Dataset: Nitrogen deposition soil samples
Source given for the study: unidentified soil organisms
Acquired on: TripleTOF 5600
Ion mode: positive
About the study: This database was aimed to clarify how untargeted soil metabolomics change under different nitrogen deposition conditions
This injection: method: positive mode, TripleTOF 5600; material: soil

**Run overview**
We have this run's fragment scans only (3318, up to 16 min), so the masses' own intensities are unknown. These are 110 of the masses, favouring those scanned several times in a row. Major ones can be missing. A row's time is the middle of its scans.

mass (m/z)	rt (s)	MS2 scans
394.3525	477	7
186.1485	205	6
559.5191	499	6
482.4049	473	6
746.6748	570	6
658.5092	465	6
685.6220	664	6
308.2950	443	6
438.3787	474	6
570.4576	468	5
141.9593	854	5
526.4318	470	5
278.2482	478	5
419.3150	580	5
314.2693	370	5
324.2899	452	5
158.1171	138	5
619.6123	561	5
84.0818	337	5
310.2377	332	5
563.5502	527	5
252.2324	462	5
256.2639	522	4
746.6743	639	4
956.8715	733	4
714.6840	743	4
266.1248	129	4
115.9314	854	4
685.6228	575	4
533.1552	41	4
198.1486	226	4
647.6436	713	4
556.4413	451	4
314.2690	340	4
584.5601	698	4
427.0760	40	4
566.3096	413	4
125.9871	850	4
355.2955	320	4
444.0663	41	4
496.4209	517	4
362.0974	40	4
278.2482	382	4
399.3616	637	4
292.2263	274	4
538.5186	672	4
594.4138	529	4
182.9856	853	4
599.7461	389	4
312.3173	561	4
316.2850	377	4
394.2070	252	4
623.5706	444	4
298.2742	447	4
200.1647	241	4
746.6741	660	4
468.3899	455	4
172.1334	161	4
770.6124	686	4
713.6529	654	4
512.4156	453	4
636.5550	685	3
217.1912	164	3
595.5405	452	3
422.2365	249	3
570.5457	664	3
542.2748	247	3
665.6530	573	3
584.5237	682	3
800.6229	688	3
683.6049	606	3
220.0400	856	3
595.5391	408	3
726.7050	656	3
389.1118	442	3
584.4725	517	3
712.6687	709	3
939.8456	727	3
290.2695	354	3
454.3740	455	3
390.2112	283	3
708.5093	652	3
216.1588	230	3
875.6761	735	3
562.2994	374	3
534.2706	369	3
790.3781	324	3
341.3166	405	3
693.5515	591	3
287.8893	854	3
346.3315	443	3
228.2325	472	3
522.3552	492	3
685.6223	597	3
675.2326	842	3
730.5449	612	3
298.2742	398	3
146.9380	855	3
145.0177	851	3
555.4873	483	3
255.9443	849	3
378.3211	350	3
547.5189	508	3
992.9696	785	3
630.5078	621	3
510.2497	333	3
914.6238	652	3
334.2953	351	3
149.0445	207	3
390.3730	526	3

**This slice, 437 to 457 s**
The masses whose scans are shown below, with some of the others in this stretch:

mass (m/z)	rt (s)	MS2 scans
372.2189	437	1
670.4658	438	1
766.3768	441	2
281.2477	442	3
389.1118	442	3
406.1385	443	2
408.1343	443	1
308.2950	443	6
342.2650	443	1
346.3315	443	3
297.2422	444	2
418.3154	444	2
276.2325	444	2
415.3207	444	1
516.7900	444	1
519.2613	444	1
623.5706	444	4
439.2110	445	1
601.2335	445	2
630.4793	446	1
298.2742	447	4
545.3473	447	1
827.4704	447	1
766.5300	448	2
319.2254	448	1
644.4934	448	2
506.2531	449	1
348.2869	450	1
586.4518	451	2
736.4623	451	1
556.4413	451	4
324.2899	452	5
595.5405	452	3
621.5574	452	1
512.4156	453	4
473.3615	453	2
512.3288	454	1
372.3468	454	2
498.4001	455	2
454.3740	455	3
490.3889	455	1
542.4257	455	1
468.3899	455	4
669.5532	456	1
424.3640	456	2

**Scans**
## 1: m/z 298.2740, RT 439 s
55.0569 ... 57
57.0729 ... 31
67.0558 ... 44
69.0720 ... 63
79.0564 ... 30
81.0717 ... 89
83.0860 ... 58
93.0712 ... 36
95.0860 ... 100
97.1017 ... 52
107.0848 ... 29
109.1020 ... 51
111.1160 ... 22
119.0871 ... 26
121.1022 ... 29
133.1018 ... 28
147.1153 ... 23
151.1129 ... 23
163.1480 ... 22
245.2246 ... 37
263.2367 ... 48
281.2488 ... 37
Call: Ion formula C18H36NO2+; adduct and structure open.
Annotated peaks: 67.0558 = C5H7+ | 83.0860 = C6H11+ | 93.0712 = C7H9+ | 95.0860 = C7H11+ | 97.1017 = C7H13+ | 107.0848 = C8H11+ | 109.1020 = C8H13+ | 111.1160 = C8H15+ | 119.0871 = C9H11+ | 121.1022 = C9H13+ | 133.1018 = C10H13+ | 151.1129 = C10H15O+ | 163.1480 = C12H19+ | 245.2246 = C18H29+ | 263.2367 = C18H31O+ | 281.2488 = C18H33O2+

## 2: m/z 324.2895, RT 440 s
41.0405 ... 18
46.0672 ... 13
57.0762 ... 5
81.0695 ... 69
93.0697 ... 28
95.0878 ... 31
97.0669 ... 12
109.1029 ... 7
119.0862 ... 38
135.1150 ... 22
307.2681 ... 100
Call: Best ion formula, uncertain: C20H38NO2+. Some main peaks are unassigned, so the spectrum may be mixed.

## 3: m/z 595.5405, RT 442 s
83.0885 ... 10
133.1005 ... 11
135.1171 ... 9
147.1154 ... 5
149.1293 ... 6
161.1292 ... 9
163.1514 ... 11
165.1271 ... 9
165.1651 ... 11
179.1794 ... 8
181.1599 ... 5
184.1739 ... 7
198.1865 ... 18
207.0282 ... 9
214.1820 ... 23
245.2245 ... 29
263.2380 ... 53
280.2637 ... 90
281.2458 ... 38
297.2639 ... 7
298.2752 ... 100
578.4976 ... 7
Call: Ion formula C36H71N2O4+; adduct and structure open.
Annotated peaks: 133.1005 = C10H13+ | 135.1171 = C10H15+ | 149.1293 = C6H17N2O2+ | 161.1292 = C7H17N2O2+ | 165.1271 = C11H17O+ | 165.1651 = C12H21+ | 179.1794 = C13H23+ | 181.1599 = C12H21O+ | 198.1865 = C12H24NO+ | 214.1820 = C12H24NO2+ | 263.2380 = C18H31O+ | 280.2637 = C18H34NO+ | 281.2458 = C18H33O2+ | 298.2752 = C18H36NO2+

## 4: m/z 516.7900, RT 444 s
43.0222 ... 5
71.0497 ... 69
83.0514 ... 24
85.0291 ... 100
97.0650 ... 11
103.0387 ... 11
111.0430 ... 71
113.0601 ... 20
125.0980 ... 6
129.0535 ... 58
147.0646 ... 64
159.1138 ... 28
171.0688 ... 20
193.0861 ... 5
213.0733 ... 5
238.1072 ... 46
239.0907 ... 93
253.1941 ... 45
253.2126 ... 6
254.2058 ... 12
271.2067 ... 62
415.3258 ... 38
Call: Fragments with one fitting formula: 103.0387 C4H7O3+, 85.0291 C4H5O2+.

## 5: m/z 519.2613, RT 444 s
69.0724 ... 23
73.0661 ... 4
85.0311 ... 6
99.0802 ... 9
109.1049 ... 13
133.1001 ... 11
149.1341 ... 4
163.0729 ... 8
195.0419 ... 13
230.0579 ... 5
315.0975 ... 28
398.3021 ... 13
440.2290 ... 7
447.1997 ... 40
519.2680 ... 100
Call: Fragments with one fitting formula: 149.1341 C11H17+, 73.0661 C4H9O+.

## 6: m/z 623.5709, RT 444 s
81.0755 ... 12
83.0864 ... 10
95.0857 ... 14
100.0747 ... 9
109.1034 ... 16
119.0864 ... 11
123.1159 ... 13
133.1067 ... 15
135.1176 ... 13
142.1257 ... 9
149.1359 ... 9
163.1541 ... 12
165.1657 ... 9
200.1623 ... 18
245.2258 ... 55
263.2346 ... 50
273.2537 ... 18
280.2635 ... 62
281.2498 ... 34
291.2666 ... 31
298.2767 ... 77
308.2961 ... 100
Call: Fragments with one fitting formula: 165.1657 C12H21+, 163.1541 C6H19N4O+, 135.1176 C10H15+, 119.0864 C9H11+, 95.0857 C7H11+, 83.0864 C6H11+.

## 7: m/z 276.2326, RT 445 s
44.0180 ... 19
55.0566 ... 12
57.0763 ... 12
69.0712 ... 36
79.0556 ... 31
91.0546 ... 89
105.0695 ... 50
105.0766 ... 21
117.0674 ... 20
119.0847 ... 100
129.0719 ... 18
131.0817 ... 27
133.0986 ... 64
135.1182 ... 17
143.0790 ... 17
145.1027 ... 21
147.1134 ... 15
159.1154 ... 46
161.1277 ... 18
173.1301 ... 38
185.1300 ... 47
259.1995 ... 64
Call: Ion formula C18H30NO+; adduct and structure open. A better scan would help confirm this. Some main peaks are unassigned, so the spectrum may be mixed.

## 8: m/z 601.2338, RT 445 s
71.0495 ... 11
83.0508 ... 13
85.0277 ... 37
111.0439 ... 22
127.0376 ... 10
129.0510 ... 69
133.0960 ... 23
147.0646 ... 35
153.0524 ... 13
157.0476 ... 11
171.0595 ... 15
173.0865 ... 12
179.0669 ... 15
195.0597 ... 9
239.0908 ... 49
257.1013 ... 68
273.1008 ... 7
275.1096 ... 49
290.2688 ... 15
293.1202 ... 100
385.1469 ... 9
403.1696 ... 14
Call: Best ion formula, uncertain: C24H41O17+.
Annotated peaks: 71.0495 = C4H7O+ | 83.0508 = C5H7O+ | 85.0277 = C4H5O2+ | 111.0439 = C6H7O2+ | 147.0646 = C6H11O4+ | 239.0908 = C12H15O5+ | 257.1013 = C12H17O6+ | 275.1096 = C19H15O2+ | 293.1202 = C19H17O3+

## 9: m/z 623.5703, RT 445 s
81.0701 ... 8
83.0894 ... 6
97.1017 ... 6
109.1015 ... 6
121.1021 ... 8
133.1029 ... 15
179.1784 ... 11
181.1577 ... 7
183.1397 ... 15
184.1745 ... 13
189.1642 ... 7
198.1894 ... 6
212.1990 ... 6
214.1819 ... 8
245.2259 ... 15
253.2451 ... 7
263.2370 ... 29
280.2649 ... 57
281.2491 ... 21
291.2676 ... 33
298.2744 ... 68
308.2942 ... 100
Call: Tentative formulas, best first: C38H75N2O4+ 0.16. Fragments with one fitting formula: 121.1021 C9H13+, 109.1015 C8H13+, 97.1017 C7H13+, 81.0701 C6H9+.

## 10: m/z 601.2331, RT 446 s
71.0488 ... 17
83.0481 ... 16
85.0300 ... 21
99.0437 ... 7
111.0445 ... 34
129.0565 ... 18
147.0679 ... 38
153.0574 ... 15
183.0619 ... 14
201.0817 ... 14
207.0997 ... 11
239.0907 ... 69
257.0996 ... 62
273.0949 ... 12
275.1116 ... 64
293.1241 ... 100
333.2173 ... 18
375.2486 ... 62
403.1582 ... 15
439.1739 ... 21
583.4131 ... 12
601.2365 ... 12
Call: Best ion formula, uncertain: C24H41O17+.
Annotated peaks: 71.0488 = C4H7O+ | 83.0481 = C5H7O+ | 85.0300 = C4H5O2+ | 99.0437 = C5H7O2+ | 111.0445 = C6H7O2+ | 239.0907 = C12H15O5+ | 273.0949 = C12H17O7+ | 275.1116 = C12H19O7+ | 293.1241 = C12H21O8+ | 403.1582 = C18H27O10+ | 601.2365 = C24H41O17+ (precursor)

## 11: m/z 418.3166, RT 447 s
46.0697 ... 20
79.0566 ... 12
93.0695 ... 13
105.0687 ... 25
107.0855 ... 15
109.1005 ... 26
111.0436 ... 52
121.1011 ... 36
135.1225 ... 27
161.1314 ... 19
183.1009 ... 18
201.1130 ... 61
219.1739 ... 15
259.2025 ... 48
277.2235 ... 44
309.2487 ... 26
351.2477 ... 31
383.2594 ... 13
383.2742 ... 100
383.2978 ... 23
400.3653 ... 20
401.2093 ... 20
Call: Best ion formula, uncertain: C22H44NO6+. A better scan would help confirm this.

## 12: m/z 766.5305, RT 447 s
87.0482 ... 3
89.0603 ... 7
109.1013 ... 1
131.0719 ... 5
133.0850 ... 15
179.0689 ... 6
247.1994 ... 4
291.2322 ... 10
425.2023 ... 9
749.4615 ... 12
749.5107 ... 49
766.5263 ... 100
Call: Tentatively CCCCCCCCCc1ccc(OCCOCCOCCOCCOCCOCCOCCOCCOCCOCCOCCOCCO)cc1 (C39H72O13, [M+NH4]+). A better scan would help confirm this.
Annotated peaks: 89.0603 = C4H9O2+ | 131.0719 = C6H11O3+ | 133.0850 = C6H13O3+ | 179.0689 = C10H11O3+ | 291.2322 = C19H31O2+ | 425.2023 = C18H33O11+ | 749.5107 = C39H73O13+ | 766.5263 = C39H76NO13+ (precursor)
Ranked candidates for C39H72O13 [M+NH4]+: CCCCCCCCCc1ccc(OCCOCCOCCOCCOCCOCCOCCOCCOCCOCCOCCOCCO)cc1, p=0.57 | not listed, p=0.43

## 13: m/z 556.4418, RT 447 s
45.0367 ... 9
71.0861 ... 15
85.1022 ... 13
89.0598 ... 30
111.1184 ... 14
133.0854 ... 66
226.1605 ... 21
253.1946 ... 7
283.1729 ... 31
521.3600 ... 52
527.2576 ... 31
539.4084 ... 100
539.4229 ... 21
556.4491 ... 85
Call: Fragments with one fitting formula: 111.1184 C8H15+, 89.0598 C4H9O2+, 85.1022 C6H13+, 71.0861 C5H11+.

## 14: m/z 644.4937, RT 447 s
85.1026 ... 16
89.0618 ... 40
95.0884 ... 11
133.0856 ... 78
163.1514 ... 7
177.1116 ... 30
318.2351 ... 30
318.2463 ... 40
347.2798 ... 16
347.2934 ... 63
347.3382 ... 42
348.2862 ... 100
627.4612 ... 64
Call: Best ion formula, uncertain: C32H70NO11+.
Annotated peaks: 85.1026 = C6H13+ | 133.0856 = C6H13O3+ | 177.1116 = C8H17O4+ | 318.2463 = C20H32NO2+ | 347.2798 = C19H39O5+ | 347.2934 = C23H39O2+

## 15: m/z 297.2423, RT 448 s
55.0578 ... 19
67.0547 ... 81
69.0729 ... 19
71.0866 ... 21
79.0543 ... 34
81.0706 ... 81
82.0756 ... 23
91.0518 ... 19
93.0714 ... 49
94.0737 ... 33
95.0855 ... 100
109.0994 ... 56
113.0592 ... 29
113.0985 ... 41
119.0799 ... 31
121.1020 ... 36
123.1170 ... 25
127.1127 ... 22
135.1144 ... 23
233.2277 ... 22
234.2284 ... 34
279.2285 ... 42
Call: Ion formula C18H33O3+; adduct and structure open.
Annotated peaks: 67.0547 = C5H7+ | 71.0866 = C5H11+ | 79.0543 = C6H7+ | 81.0706 = C6H9+ | 93.0714 = C7H9+ | 95.0855 = C7H11+ | 113.0592 = C6H9O2+ | 121.1020 = C9H13+ | 123.1170 = C9H15+ | 127.1127 = C8H15O+ | 233.2277 = C17H29+

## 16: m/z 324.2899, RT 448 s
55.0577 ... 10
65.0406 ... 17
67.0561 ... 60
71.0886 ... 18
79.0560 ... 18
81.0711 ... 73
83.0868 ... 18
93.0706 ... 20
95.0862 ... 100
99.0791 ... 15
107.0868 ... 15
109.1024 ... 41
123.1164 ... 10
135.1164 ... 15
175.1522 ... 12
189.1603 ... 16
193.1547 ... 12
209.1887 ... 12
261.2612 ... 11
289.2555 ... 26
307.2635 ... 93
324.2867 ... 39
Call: Ion formula C20H38NO2+; adduct and structure open.
Annotated peaks: 81.0711 = C6H9+ | 83.0868 = C6H11+ | 93.0706 = C7H9+ | 95.0862 = C7H11+ | 99.0791 = C6H11O+ | 107.0868 = C8H11+ | 109.1024 = C8H13+ | 123.1164 = C9H15+ | 135.1164 = C10H15+ | 209.1887 = C14H25O+ | 289.2555 = C20H33O+ | 307.2635 = C20H35O2+ | 324.2867 = C20H38NO2+ (precursor)

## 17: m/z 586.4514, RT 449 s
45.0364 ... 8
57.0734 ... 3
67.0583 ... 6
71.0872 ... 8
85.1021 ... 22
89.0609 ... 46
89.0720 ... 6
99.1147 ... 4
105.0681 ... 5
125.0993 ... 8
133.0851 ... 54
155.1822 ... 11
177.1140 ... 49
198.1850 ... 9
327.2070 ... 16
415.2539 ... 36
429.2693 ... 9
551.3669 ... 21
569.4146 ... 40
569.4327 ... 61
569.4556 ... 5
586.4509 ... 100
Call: C29H64NO10+; most likely C29H60O10 as [M+NH4]+. No structure assigned. Class: Organooxygen compounds.
Annotated peaks: 71.0872 = C5H11+ | 85.1021 = C6H13+ | 89.0609 = C4H9O2+ | 133.0851 = C6H13O3+ | 177.1140 = C8H17O4+ | 198.1850 = C12H24NO+ | 415.2539 = C18H39O10+ | 429.2693 = C19H41O10+ | 586.4509 = C29H64NO10+ (precursor)
Ranked candidates for C29H60O10 [M+NH4]+: CCCCCCCCCCCOCCOCCOCCOCCOCCOCCOCCOCCOCCO, p=0.49 | not listed, p=0.51

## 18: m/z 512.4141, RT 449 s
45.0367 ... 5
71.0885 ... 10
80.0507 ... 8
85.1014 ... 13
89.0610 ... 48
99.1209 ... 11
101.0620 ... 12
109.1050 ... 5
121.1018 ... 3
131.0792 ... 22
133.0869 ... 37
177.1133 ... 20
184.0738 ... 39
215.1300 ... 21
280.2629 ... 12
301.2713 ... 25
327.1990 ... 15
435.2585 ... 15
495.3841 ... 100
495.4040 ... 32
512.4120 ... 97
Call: Fragments with one fitting formula: 89.0610 C4H9O2+, 85.1014 C6H13+, 80.0507 C5H6N+.

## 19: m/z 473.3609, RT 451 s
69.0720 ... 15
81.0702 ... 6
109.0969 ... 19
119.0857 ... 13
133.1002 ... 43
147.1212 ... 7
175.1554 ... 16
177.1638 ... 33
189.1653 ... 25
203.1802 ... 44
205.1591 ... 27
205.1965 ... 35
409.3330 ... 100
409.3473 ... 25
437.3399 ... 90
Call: Tentatively Maslinic acid, CC1(C)CCC2(C(=O)O)CCC3(C)C(=CCC4C5(C)CC(O)C(O)C(C)(C)C5CCC43C)C2C1 (C30H48O4, [M+H]+). Class: Prenol lipids.
Annotated peaks: 81.0702 = C6H9+ | 119.0857 = C9H11+ | 133.1002 = C10H13+ | 177.1638 = C13H21+ | 189.1653 = C14H21+ | 203.1802 = C15H23+ | 205.1591 = C14H21O+ | 205.1965 = C15H25+ | 409.3330 = C25H45O4+ | 409.3473 = C29H45O+ | 437.3399 = C30H45O2+
Ranked candidates for C30H48O4 [M+H]+: Maslinic acid, CC1(C)CCC2(C(=O)O)CCC3(C)C(=CCC4C5(C)CC(O)C(O)C(C)(C)C5CCC43C)C2C1, p=0.50 | Corosolic acid, CC1CCC2(C(=O)O)CCC3(C)C(=CCC4C5(C)CC(O)C(O)C(C)(C)C5CCC43C)C2C1C, p=0.17 | Hederagenin, CC1(C)CCC2(C(=O)O)CCC3(C)C(=CCC4C5(C)CCC(O)C(C)(CO)C5CCC43C)C2C1, p=0.07 | 24-hydroxyursolic acid, CC1CCC2(C(=O)O)CCC3(C)C(=CCC4C5(C)CCC(O)C(C)(CO)C5CCC43C)C2C1C, p=0.03 | CC1(C)CCC2(C(=O)O)CCC3(C)C(=CCC4C3(C)CCC3(O)C(C)(C)CC(O)CC43C)C2C1, p=0.03 | not listed, p=0.20

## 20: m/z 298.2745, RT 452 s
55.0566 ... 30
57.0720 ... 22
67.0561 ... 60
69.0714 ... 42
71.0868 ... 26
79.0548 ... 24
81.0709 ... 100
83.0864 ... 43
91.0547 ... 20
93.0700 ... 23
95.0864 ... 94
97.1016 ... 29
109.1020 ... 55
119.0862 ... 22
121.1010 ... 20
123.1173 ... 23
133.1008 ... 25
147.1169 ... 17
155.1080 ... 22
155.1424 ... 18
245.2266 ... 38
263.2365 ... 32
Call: Ion formula C18H36NO2+; adduct and structure open.
Annotated peaks: 69.0714 = C5H9+ | 71.0868 = C5H11+ | 79.0548 = C6H7+ | 81.0709 = C6H9+ | 83.0864 = C6H11+ | 91.0547 = C7H7+ | 93.0700 = C7H9+ | 95.0864 = C7H11+ | 97.1016 = C7H13+ | 109.1020 = C8H13+ | 119.0862 = C9H11+ | 121.1010 = C9H13+ | 123.1173 = C9H15+ | 133.1008 = C10H13+ | 147.1169 = C11H15+ | 155.1080 = C9H15O2+ | 155.1424 = C10H19O+ | 245.2266 = C18H29+ | 263.2365 = C18H31O+

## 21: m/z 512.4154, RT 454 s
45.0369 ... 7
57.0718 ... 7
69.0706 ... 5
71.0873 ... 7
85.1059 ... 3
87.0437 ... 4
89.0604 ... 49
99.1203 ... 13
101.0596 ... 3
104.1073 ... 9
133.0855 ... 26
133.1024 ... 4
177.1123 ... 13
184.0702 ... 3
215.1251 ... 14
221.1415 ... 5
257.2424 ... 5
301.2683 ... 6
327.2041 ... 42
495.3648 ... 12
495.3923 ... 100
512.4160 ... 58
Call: [M+NH4]+ of C26H54O8; a weak lead is Dodecylheptaglycol, CCCCCCCCCCCCOCCOCCOCCOCCOCCOCCOCCO or something close to it. Class: Organooxygen compounds.
Annotated peaks: 69.0706 = C5H9+ | 87.0437 = C4H7O2+ | 89.0604 = C4H9O2+ | 133.0855 = C6H13O3+ | 177.1123 = C8H17O4+ | 327.2041 = C14H31O8+ | 495.3923 = C26H55O8+ | 512.4160 = C26H58NO8+ (precursor)

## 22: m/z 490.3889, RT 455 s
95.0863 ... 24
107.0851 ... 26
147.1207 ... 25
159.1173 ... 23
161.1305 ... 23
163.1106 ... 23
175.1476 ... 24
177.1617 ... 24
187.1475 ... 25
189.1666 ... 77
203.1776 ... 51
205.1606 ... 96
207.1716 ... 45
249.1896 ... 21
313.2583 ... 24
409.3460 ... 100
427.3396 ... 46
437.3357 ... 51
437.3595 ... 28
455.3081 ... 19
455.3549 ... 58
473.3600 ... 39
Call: Elutes with scan 19, and together they fit one molecule, C30H48O4, as [M+H]+ there and [M+NH4]+ here. [M+NH4]+ of C30H48O4; probably Maslinic acid, CC1(C)CCC2(C(=O)O)CCC3(C)C(=CCC4C5(C)CC(O)C(O)C(C)(C)C5CCC43C)C2C1 or a near isomer. Class: Prenol lipids.
Annotated peaks: 95.0863 = C7H11+ | 107.0851 = C8H11+ | 159.1173 = C12H15+ | 163.1106 = C11H15O+ | 175.1476 = C13H19+ | 187.1475 = C14H19+ | 205.1606 = C14H21O+ | 409.3460 = C29H45O+ | 437.3595 = C27H49O4+ | 455.3549 = C30H47O3+ | 473.3600 = C30H49O4+
Ranked candidates for C30H48O4 [M+NH4]+: Maslinic acid, CC1(C)CCC2(C(=O)O)CCC3(C)C(=CCC4C5(C)CC(O)C(O)C(C)(C)C5CCC43C)C2C1, p=0.32 | Corosolic acid, CC1CCC2(C(=O)O)CCC3(C)C(=CCC4C5(C)CC(O)C(O)C(C)(C)C5CCC43C)C2C1C, p=0.20 | not listed, p=0.48

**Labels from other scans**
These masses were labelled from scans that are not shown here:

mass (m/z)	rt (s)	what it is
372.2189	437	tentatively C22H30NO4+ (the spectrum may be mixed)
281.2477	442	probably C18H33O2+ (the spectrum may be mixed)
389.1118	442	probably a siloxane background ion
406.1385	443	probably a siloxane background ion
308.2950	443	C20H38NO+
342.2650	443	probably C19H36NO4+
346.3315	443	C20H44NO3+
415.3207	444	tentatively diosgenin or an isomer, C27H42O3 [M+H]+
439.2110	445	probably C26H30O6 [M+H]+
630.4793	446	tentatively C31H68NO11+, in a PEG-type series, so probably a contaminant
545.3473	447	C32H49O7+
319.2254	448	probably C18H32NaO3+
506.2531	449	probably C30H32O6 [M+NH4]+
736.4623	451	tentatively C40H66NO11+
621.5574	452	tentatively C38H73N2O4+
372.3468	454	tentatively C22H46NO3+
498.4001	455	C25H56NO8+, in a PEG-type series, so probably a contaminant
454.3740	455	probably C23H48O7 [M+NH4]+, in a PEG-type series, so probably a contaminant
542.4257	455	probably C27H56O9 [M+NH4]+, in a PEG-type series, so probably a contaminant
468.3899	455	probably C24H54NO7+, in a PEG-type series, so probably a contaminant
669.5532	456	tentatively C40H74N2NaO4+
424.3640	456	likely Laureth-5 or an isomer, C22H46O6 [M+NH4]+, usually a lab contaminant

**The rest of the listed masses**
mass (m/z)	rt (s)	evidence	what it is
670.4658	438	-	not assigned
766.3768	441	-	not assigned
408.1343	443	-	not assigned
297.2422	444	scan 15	C18H33O3+
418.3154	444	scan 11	tentatively C22H44NO6+
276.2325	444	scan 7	probably C18H30NO+ (the spectrum may be mixed)
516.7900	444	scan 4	not assigned
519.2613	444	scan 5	not assigned
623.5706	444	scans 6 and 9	not assigned
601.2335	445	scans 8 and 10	tentatively C24H41O17+
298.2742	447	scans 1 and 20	C18H36NO2+
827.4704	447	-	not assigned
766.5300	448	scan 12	tentatively CCCCCCCCCc1ccc(OCCOCCOCCOCCOCCOCCOCCOCCOCCOCCOCCOCCO)cc1, C39H72O13 [M+NH4]+, usually a lab contaminant
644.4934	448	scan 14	tentatively C32H70NO11+, in a PEG-type series, so probably a contaminant
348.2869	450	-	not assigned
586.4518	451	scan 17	probably C29H60O10 [M+NH4]+, in a PEG-type series, so probably a contaminant
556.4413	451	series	likely a PEG-type polymer or detergent, one of a series with steps of C2H4O
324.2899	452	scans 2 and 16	tentatively C20H38NO2+ (the spectrum may be mixed)
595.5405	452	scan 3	C36H71N2O4+
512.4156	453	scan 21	tentatively Dodecylheptaglycol or an isomer, C26H54O8 [M+NH4]+, usually a lab contaminant
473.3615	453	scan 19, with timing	probably [M+H]+ of the molecule that gives 490.3889 (likely Maslinic acid or an isomer)
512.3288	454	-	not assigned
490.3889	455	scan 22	likely Maslinic acid or an isomer, C30H48O4 [M+NH4]+

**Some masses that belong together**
- At 455 s, 2 masses probably come from one molecule, likely Maslinic acid or an isomer (C30H48O4): 490.3889 [M+NH4]+ and 473.3615 [M+H]+.